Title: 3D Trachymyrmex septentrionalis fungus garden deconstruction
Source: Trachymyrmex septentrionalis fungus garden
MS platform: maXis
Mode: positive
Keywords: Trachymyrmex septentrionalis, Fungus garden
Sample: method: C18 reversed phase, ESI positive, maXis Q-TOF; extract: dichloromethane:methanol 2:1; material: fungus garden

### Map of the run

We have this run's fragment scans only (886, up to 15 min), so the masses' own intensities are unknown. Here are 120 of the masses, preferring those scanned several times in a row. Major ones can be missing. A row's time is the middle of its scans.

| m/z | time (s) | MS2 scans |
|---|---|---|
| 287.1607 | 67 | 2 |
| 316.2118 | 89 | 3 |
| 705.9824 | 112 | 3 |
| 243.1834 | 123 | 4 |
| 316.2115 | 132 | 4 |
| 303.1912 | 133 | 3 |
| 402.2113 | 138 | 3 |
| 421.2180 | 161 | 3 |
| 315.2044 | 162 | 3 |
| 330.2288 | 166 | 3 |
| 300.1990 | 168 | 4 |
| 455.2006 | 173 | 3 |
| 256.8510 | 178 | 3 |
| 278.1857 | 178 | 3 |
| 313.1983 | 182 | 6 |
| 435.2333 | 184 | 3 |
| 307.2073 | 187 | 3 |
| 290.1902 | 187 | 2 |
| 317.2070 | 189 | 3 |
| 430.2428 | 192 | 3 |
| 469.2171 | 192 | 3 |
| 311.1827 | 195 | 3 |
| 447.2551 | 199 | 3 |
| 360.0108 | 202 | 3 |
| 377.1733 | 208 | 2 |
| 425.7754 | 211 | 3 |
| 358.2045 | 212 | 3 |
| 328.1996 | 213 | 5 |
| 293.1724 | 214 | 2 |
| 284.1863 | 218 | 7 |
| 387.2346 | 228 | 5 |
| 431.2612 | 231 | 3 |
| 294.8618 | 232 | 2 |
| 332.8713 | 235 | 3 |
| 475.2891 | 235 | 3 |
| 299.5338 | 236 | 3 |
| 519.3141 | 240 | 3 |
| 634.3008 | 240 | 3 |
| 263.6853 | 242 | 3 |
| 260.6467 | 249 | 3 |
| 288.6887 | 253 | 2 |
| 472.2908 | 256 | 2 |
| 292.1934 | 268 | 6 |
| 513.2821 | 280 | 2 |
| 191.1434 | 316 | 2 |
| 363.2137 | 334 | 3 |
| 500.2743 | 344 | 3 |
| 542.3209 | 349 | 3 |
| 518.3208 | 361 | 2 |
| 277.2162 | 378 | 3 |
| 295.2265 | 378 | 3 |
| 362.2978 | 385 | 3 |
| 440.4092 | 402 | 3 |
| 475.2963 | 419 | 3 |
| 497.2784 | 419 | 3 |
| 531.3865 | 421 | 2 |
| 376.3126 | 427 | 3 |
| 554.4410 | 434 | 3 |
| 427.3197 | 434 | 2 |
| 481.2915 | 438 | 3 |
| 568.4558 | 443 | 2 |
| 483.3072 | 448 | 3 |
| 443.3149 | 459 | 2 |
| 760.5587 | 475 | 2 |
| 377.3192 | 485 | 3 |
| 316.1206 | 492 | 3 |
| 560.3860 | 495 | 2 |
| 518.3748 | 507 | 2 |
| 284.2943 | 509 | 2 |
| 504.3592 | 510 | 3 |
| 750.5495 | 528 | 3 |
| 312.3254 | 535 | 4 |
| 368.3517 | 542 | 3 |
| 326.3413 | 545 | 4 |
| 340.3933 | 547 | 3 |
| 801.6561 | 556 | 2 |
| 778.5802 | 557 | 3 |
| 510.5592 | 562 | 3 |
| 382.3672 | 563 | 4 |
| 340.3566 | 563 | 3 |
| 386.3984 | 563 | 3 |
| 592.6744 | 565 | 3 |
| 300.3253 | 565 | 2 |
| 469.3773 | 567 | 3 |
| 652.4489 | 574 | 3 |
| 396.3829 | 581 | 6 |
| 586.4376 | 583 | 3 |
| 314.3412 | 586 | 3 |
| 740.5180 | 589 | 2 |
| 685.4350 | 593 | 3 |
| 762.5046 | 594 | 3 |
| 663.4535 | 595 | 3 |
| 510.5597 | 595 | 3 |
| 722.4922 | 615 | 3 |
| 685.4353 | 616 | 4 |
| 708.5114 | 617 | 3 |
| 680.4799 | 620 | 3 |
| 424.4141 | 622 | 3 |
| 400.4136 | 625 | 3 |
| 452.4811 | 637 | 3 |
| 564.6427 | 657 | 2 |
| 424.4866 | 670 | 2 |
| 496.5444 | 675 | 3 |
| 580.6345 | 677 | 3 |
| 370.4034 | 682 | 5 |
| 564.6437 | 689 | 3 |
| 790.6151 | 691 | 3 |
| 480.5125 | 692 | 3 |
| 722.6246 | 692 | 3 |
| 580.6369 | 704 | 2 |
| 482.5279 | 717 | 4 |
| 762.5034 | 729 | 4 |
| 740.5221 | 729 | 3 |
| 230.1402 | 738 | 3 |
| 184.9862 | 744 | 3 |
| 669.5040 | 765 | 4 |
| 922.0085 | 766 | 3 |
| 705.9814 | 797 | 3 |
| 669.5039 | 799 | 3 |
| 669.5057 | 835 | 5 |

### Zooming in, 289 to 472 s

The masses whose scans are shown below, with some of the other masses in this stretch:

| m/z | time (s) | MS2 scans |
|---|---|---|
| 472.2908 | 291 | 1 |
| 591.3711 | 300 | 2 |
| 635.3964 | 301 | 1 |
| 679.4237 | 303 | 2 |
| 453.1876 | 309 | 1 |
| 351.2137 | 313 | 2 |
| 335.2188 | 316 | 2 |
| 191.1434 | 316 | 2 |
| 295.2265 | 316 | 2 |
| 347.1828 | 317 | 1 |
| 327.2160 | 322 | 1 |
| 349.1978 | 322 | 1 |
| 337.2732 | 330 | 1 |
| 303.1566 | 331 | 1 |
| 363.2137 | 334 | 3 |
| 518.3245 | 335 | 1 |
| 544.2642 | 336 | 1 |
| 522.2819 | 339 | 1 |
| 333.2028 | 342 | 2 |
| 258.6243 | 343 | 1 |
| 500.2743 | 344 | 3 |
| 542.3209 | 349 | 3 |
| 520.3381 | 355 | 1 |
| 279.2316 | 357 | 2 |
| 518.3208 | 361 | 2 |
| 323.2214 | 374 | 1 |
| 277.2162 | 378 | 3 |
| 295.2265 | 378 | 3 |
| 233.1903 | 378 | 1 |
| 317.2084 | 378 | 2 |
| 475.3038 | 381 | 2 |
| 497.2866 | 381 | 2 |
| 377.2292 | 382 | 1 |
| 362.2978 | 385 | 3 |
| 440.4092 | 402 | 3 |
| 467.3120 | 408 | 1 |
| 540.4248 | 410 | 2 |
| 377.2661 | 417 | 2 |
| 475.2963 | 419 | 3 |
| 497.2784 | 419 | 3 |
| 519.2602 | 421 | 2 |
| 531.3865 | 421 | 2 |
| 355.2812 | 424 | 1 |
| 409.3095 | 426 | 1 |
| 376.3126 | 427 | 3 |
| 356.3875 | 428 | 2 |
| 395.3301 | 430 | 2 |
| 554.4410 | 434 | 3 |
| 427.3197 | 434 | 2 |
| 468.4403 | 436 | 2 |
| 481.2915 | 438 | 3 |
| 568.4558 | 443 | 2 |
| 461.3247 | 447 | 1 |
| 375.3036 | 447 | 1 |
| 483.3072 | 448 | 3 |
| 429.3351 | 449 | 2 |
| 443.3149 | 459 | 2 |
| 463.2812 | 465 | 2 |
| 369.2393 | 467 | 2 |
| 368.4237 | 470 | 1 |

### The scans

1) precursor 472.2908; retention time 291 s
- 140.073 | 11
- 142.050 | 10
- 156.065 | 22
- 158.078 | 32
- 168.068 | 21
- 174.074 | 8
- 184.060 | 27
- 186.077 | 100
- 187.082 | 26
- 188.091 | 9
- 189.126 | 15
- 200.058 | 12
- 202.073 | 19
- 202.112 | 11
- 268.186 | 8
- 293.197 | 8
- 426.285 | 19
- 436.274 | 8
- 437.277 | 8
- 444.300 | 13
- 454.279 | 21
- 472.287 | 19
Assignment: The ion is C24H42NO8+.
Annotated peaks:
- 472.287 C24H42NO8+ precursor
- 454.279 C24H40NO7+ loss of H2O
- 444.300 C23H42NO7+ loss of CO
- 436.274 C24H38NO6+ loss of 2 H2O
- 426.285 C23H40NO6+ loss of CH2O2
- 293.197 C14H29O6+
- 202.073 C8H12NO5+
- 188.091 C8H14NO4+
- 186.077 C8H12NO4+
- 184.060 C8H10NO4+
- 156.065 C7H10NO3+
- 142.050 C6H8NO3+

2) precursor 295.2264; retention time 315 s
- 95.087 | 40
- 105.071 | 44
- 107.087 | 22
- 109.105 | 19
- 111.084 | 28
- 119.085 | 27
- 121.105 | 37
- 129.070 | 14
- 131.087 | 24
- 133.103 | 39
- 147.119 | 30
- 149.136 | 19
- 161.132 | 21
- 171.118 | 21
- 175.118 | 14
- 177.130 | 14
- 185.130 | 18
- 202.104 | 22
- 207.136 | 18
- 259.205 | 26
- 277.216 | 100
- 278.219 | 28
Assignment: The ion is C18H31O3+.

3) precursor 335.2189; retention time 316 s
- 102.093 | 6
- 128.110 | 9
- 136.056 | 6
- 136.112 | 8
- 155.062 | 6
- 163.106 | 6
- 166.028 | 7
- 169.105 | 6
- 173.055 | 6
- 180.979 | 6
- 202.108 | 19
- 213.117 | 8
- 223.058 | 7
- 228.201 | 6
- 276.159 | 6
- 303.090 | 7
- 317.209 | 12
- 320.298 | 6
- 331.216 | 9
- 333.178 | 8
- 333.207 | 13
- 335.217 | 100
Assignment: Losses from the precursor: H2O to 317.209. Low-mass fragments fit 136.112 C9H14N+.

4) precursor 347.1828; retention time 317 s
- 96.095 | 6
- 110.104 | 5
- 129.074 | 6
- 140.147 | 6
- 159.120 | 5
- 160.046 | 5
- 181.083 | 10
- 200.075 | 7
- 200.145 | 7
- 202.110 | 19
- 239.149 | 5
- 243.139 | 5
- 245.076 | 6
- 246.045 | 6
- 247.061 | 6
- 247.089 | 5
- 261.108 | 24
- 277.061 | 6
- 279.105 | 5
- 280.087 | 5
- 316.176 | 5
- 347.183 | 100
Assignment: Ion formula probably C18H28NaO5+. Another ion of the same compound would help confirm this.

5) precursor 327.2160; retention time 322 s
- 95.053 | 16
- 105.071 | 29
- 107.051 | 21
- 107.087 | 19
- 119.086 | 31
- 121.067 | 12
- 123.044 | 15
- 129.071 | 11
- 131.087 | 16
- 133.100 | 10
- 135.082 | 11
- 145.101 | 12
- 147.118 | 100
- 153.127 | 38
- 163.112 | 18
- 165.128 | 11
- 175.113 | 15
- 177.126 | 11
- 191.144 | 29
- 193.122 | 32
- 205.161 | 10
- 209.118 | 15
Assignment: Ion C18H31O5+, likely [M+H]+ of C18H30O5; structure open.
Annotated peaks:
- 209.118 C12H17O3+
- 193.122 C12H17O2+
- 191.144 C13H19O+
- 175.113 C12H15O+
- 165.128 C11H17O+
- 163.112 C11H15O+
- 153.127 C10H17O+
- 147.118 C11H15+
- 145.101 C11H13+
- 135.082 C9H11O+
- 131.087 C10H11+
- 129.071 C10H9+
- 123.044 C7H7O2+
- 119.086 C9H11+
- 105.071 C8H9+

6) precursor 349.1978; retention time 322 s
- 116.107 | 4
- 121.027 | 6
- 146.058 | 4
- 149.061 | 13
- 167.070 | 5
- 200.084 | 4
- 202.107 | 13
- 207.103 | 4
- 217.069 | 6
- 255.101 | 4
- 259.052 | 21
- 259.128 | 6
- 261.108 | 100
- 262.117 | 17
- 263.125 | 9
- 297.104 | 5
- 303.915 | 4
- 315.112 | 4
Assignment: Comes out with scan 5, and the two masses fit one molecule, C18H30O5, as [M+H]+ there and [M+Na]+ here. That would make the ion C18H30NaO5+.

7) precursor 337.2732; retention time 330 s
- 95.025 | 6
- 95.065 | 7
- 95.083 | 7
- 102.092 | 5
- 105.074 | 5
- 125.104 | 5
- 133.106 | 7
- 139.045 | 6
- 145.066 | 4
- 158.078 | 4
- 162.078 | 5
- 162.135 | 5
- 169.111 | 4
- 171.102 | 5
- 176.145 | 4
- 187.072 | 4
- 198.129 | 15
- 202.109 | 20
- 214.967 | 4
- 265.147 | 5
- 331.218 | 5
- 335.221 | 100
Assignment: Ion formula probably C21H37O3+. A better scan would help confirm this. Much of the strong signal is not assigned to this ion.

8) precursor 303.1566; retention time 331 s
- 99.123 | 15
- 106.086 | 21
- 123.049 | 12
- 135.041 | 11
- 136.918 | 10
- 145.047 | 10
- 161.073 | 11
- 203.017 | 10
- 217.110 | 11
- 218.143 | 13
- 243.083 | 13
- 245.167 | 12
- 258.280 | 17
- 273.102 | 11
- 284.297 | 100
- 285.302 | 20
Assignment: Ion formula probably C14H19N6O2+. This spectrum alone may not be enough to confirm it.

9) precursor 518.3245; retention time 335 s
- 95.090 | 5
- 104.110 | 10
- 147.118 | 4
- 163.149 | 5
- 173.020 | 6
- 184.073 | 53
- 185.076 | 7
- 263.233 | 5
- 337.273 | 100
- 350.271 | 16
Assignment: Tentatively the lipid LPC 18:3 (C26H48NO7P, [M+H]+).
Annotated peaks:
- 350.271 C21H36NO3+
- 337.273 C21H37O3+
- 184.073 C5H15NO4P+
- 163.149 C12H19+
- 147.118 C11H15+

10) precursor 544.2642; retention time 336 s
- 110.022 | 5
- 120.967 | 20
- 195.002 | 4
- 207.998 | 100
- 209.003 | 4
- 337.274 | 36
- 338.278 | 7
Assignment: Probably LPS 18:2, C24H44NO9P, as [M+Na]+.
Annotated peaks:
- 207.998 C3H8NNaO6P+
- 195.002 C3H9NaO6P+
- 110.022 C3H5NNaO2+

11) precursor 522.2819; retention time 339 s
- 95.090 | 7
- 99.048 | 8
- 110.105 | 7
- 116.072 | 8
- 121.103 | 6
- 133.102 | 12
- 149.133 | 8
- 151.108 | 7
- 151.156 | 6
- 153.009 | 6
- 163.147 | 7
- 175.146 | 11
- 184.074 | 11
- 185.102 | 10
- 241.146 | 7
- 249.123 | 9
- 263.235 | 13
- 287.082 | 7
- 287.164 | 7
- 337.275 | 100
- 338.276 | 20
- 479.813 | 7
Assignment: Comes out with scan 10, and together they fit one molecule, C24H44NO9P, as [M+Na]+ there and [M+H]+ here. Probably LPS 18:2, C24H44NO9P, as [M+H]+.
Annotated peaks:
- 337.275 C21H37O3+
- 287.082 C16H16O3P+
- 241.146 C13H21O4+
- 184.074 C5H15NO4P+
- 149.133 C11H17+
- 133.102 C10H13+
- 116.072 C5H10NO2+

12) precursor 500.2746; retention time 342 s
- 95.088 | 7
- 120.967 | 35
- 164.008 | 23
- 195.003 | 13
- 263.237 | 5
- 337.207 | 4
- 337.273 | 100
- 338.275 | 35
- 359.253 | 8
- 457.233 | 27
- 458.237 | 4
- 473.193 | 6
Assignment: [M+Na]+ of LPE 18:2, C23H44NO7P.
Annotated peaks:
- 457.233 C21H39NaO7P+ loss of C2H5N
- 195.003 C3H9NaO6P+
- 164.008 C2H8NNaO4P+

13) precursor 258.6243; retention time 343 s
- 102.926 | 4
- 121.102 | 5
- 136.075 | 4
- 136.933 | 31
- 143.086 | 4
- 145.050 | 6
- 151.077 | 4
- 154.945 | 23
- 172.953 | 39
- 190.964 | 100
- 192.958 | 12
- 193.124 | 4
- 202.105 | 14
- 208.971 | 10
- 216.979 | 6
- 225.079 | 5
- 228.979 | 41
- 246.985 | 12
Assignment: Likely inorganic or metal-containing ion.

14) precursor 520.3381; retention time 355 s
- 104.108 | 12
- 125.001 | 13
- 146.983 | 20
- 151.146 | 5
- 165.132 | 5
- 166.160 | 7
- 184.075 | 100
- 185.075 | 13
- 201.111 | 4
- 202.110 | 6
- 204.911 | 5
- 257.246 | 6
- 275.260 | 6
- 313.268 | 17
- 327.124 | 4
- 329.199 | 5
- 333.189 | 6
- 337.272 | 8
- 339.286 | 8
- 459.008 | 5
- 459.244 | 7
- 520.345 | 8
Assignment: Tentatively the lipid LPC 18:2 (C26H50NO7P, [M+H]+). A better scan would help confirm this.
Annotated peaks:
- 520.345 C26H51NO7P+ precursor
- 275.260 C16H35O3+
- 166.160 C11H20N+
- 125.001 C2H6O4P+
- 104.108 C5H14NO+

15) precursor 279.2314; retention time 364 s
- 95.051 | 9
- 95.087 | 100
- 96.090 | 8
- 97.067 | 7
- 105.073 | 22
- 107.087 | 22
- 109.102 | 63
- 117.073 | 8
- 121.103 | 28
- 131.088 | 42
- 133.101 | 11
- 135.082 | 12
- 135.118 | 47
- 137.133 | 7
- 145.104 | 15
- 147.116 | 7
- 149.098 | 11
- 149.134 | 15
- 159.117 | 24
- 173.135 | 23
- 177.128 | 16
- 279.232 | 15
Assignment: The ion is C18H31O2+. A better scan would help confirm this. Much of the strong signal is not assigned to this ion.

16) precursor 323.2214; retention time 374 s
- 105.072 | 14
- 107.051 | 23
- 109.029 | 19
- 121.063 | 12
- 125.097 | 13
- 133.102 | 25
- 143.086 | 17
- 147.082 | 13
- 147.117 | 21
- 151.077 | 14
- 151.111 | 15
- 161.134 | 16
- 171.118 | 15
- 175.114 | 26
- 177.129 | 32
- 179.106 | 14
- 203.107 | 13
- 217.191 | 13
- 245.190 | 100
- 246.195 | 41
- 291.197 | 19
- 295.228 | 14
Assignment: Ion C19H31O4+, likely [M+H]+ of C19H30O4; structure open.
Annotated peaks:
- 295.228 C18H31O3+ loss of CO
- 291.197 C18H27O3+ loss of CH4O
- 245.190 C17H25O+ loss of C2H6O3
- 179.106 C11H15O2+
- 177.129 C12H17O+
- 171.118 C13H15+
- 151.111 C10H15O+
- 147.117 C11H15+
- 147.082 C10H11O+
- 143.086 C11H11+
- 133.102 C10H13+
- 125.097 C8H13O+
- 109.029 C6H5O2+

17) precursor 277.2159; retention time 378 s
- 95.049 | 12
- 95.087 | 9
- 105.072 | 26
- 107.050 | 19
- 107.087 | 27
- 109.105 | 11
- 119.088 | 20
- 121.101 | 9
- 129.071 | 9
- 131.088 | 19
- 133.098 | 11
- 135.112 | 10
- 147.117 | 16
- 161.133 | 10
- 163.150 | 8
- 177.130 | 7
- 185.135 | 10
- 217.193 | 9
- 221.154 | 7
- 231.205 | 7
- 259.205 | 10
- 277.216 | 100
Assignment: The ion is C18H29O2+. A better scan would help confirm this.

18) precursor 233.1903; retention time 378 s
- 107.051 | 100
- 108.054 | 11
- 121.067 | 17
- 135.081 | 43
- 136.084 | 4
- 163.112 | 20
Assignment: Ion formula probably C16H25O+. This spectrum alone may not be enough to confirm it. Much of the strong signal is not assigned to this ion.

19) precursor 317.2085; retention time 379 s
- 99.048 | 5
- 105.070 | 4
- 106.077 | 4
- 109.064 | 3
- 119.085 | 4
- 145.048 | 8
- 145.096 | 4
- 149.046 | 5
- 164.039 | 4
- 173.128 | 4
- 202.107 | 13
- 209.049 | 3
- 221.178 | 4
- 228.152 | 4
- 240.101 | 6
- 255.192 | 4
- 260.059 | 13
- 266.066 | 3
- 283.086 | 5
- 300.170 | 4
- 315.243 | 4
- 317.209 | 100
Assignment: The ion is C18H30NaO3+. Another ion of the same compound would help confirm this.

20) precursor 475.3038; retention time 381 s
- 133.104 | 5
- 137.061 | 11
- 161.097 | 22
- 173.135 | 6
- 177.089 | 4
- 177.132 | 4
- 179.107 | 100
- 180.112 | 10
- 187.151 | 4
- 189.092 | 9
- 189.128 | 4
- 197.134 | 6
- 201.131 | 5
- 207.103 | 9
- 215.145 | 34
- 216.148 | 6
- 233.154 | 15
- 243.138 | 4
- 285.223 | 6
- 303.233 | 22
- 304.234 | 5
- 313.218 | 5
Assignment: Ion formula probably C28H43O6+.
Annotated peaks:
- 313.218 C21H29O2+
- 303.233 C20H31O2+
- 285.223 C20H29O+
- 243.138 C16H19O2+
- 233.154 C15H21O2+
- 215.145 C15H19O+
- 207.103 C12H15O3+
- 197.134 C15H17+
- 189.128 C13H17O+
- 189.092 C12H13O2+
- 179.107 C11H15O2+
- 161.097 C11H13O+
- 137.061 C8H9O2+

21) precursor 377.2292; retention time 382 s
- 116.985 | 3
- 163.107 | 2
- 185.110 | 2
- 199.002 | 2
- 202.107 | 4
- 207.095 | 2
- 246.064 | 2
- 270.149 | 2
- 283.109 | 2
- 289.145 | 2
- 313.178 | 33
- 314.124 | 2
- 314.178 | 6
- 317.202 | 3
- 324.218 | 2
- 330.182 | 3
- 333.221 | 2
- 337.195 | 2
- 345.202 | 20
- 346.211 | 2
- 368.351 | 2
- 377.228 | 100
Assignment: Ion formula probably C20H34NaO5+. A better scan would help confirm this.

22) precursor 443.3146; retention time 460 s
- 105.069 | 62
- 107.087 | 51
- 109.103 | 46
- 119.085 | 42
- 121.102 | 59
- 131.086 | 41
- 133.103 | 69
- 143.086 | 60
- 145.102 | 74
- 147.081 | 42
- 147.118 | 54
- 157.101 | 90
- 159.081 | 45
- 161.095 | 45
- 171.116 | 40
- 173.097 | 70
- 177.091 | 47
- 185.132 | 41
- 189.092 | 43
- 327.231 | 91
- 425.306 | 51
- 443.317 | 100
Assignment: The ion is C28H43O4+.
Annotated peaks:
- 443.317 C28H43O4+ precursor
- 425.306 C28H41O3+ loss of H2O
- 327.231 C22H31O2+
- 189.092 C12H13O2+
- 177.091 C11H13O2+
- 173.097 C12H13O+
- 171.116 C13H15+
- 159.081 C11H11O+
- 157.101 C12H13+
- 147.118 C11H15+
- 147.081 C10H11O+
- 145.102 C11H13+
- 143.086 C11H11+
- 133.103 C10H13+
- 131.086 C10H11+
- 121.102 C9H13+
- 119.085 C9H11+
- 107.087 C8H11+
- 105.069 C8H9+

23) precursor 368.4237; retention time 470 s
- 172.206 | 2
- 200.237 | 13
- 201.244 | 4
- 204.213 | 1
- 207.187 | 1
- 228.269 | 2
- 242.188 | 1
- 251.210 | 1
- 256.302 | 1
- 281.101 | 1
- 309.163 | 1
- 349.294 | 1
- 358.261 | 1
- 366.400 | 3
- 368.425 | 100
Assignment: The ion is C25H54N+. Likely class: Organonitrogen compounds.
Annotated peaks:
- 368.425 C25H54N+ precursor
- 256.302 C17H38N+
- 228.269 C15H34N+
- 200.237 C13H30N+
- 172.206 C11H26N+
Ranked candidates:
- methyltrioctylammonium, CCCCCCCC[N+](C)(CCCCCCCC)CCCCCCCC as [M]+, p=21%
- N-dodecyl-N-methyldodecan-1-amine, CCCCCCCCCCCCN(C)CCCCCCCCCCCC as [M+H]+, p=9%
- something else, p=70%

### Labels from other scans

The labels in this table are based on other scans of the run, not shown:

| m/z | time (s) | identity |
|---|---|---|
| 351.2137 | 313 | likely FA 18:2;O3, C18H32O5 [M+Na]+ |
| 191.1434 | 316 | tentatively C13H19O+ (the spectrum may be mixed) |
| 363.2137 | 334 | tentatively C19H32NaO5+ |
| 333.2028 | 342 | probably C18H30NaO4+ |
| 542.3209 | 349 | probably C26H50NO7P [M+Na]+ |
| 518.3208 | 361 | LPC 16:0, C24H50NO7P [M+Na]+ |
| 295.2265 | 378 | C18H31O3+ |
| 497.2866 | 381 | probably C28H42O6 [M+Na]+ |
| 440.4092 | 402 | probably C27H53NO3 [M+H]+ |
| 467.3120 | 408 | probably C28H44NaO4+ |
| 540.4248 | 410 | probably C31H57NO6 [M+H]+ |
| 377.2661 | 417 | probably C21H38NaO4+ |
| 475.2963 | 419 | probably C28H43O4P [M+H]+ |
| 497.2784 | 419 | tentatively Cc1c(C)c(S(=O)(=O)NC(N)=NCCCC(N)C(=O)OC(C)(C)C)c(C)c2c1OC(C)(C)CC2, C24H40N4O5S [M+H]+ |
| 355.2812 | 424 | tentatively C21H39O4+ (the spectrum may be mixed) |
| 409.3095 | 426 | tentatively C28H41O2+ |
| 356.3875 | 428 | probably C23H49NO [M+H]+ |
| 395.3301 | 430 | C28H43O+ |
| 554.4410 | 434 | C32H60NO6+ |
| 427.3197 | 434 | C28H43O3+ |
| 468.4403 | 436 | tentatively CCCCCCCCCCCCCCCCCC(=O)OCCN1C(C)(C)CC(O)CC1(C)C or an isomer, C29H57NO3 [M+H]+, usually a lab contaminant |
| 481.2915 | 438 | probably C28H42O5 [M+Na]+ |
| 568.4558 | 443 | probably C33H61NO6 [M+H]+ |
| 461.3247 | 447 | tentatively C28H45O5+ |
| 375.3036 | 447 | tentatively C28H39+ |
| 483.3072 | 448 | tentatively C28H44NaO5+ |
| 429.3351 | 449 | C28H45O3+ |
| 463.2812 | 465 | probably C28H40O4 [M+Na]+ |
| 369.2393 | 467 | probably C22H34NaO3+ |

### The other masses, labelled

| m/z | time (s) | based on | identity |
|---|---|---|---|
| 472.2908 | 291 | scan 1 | C24H42NO8+ |
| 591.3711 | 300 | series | likely a PEG-type polymer or detergent, one of a series 44.026 Da apart in neutral mass |
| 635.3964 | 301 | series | likely a PEG-type polymer or detergent, one of a series 44.026 Da apart in neutral mass |
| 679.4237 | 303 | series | likely a PEG-type polymer or detergent, one of a series 44.026 Da apart in neutral mass |
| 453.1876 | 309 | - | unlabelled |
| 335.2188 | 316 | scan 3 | unlabelled |
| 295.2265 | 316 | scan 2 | probably C18H31O3+ |
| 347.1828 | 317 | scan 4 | tentatively C18H28NaO5+ |
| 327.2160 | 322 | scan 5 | probably C18H30O5 [M+H]+ |
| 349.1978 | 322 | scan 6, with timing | probably [M+Na]+ of the molecule that gives 327.2160 (C18H30O5) |
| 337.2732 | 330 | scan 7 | tentatively C21H37O3+ (the spectrum may be mixed) |
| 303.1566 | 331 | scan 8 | tentatively C14H19N6O2+ |
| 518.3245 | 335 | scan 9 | tentatively LPC 18:3, C26H48NO7P [M+H]+ |
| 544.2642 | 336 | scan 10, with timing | probably [M+Na]+ of the molecule that gives 522.2819 (likely LPS 18:2) |
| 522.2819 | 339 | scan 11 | likely LPS 18:2, C24H44NO9P [M+H]+ |
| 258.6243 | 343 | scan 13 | probably an inorganic or metal-containing ion |
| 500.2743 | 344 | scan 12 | LPE 18:2, C23H44NO7P [M+Na]+ |
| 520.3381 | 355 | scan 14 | tentatively LPC 18:2, C26H50NO7P [M+H]+ |
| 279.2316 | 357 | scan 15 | probably C18H31O2+ (the spectrum may be mixed) |
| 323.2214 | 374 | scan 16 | probably C19H30O4 [M+H]+ |
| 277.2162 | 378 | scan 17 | probably C18H29O2+ |
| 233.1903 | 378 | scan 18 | tentatively C16H25O+ (the spectrum may be mixed) |
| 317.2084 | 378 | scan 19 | probably C18H30NaO3+ |
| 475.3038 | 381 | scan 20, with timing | probably [M+H]+ of the molecule that gives 497.2866 (C28H42O6) |
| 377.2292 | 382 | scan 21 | tentatively C20H34NaO5+ |
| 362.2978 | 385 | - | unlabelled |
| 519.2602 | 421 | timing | probably [M+Na]+ of the molecule that gives 497.2784 (C24H40N4O5S) |
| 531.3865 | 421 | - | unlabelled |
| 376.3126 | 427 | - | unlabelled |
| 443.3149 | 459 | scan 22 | C28H43O4+ |
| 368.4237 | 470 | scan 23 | C25H54N+ |

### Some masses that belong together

- At 322 s, 2 masses probably come from one molecule, C18H30O5: 327.2160 [M+H]+ and 349.1978 [M+Na]+.
- At 339 s, 2 masses probably come from one molecule, likely LPS 18:2 (C24H44NO9P): 522.2819 [M+H]+ and 544.2642 [M+Na]+.
- At 381 s, 2 masses probably come from one molecule, C28H42O6: 497.2866 [M+Na]+ and 475.3038 [M+H]+.
- At 419 s, 2 masses probably come from one molecule, tentatively Cc1c(C)c(S(=O)(=O)NC(N)=NCCCC(N)C(=O)OC(C)(C)C)c(C)c2c1OC(C)(C)CC2 (C24H40N4O5S): 497.2784 [M+H]+ and 519.2602 [M+Na]+.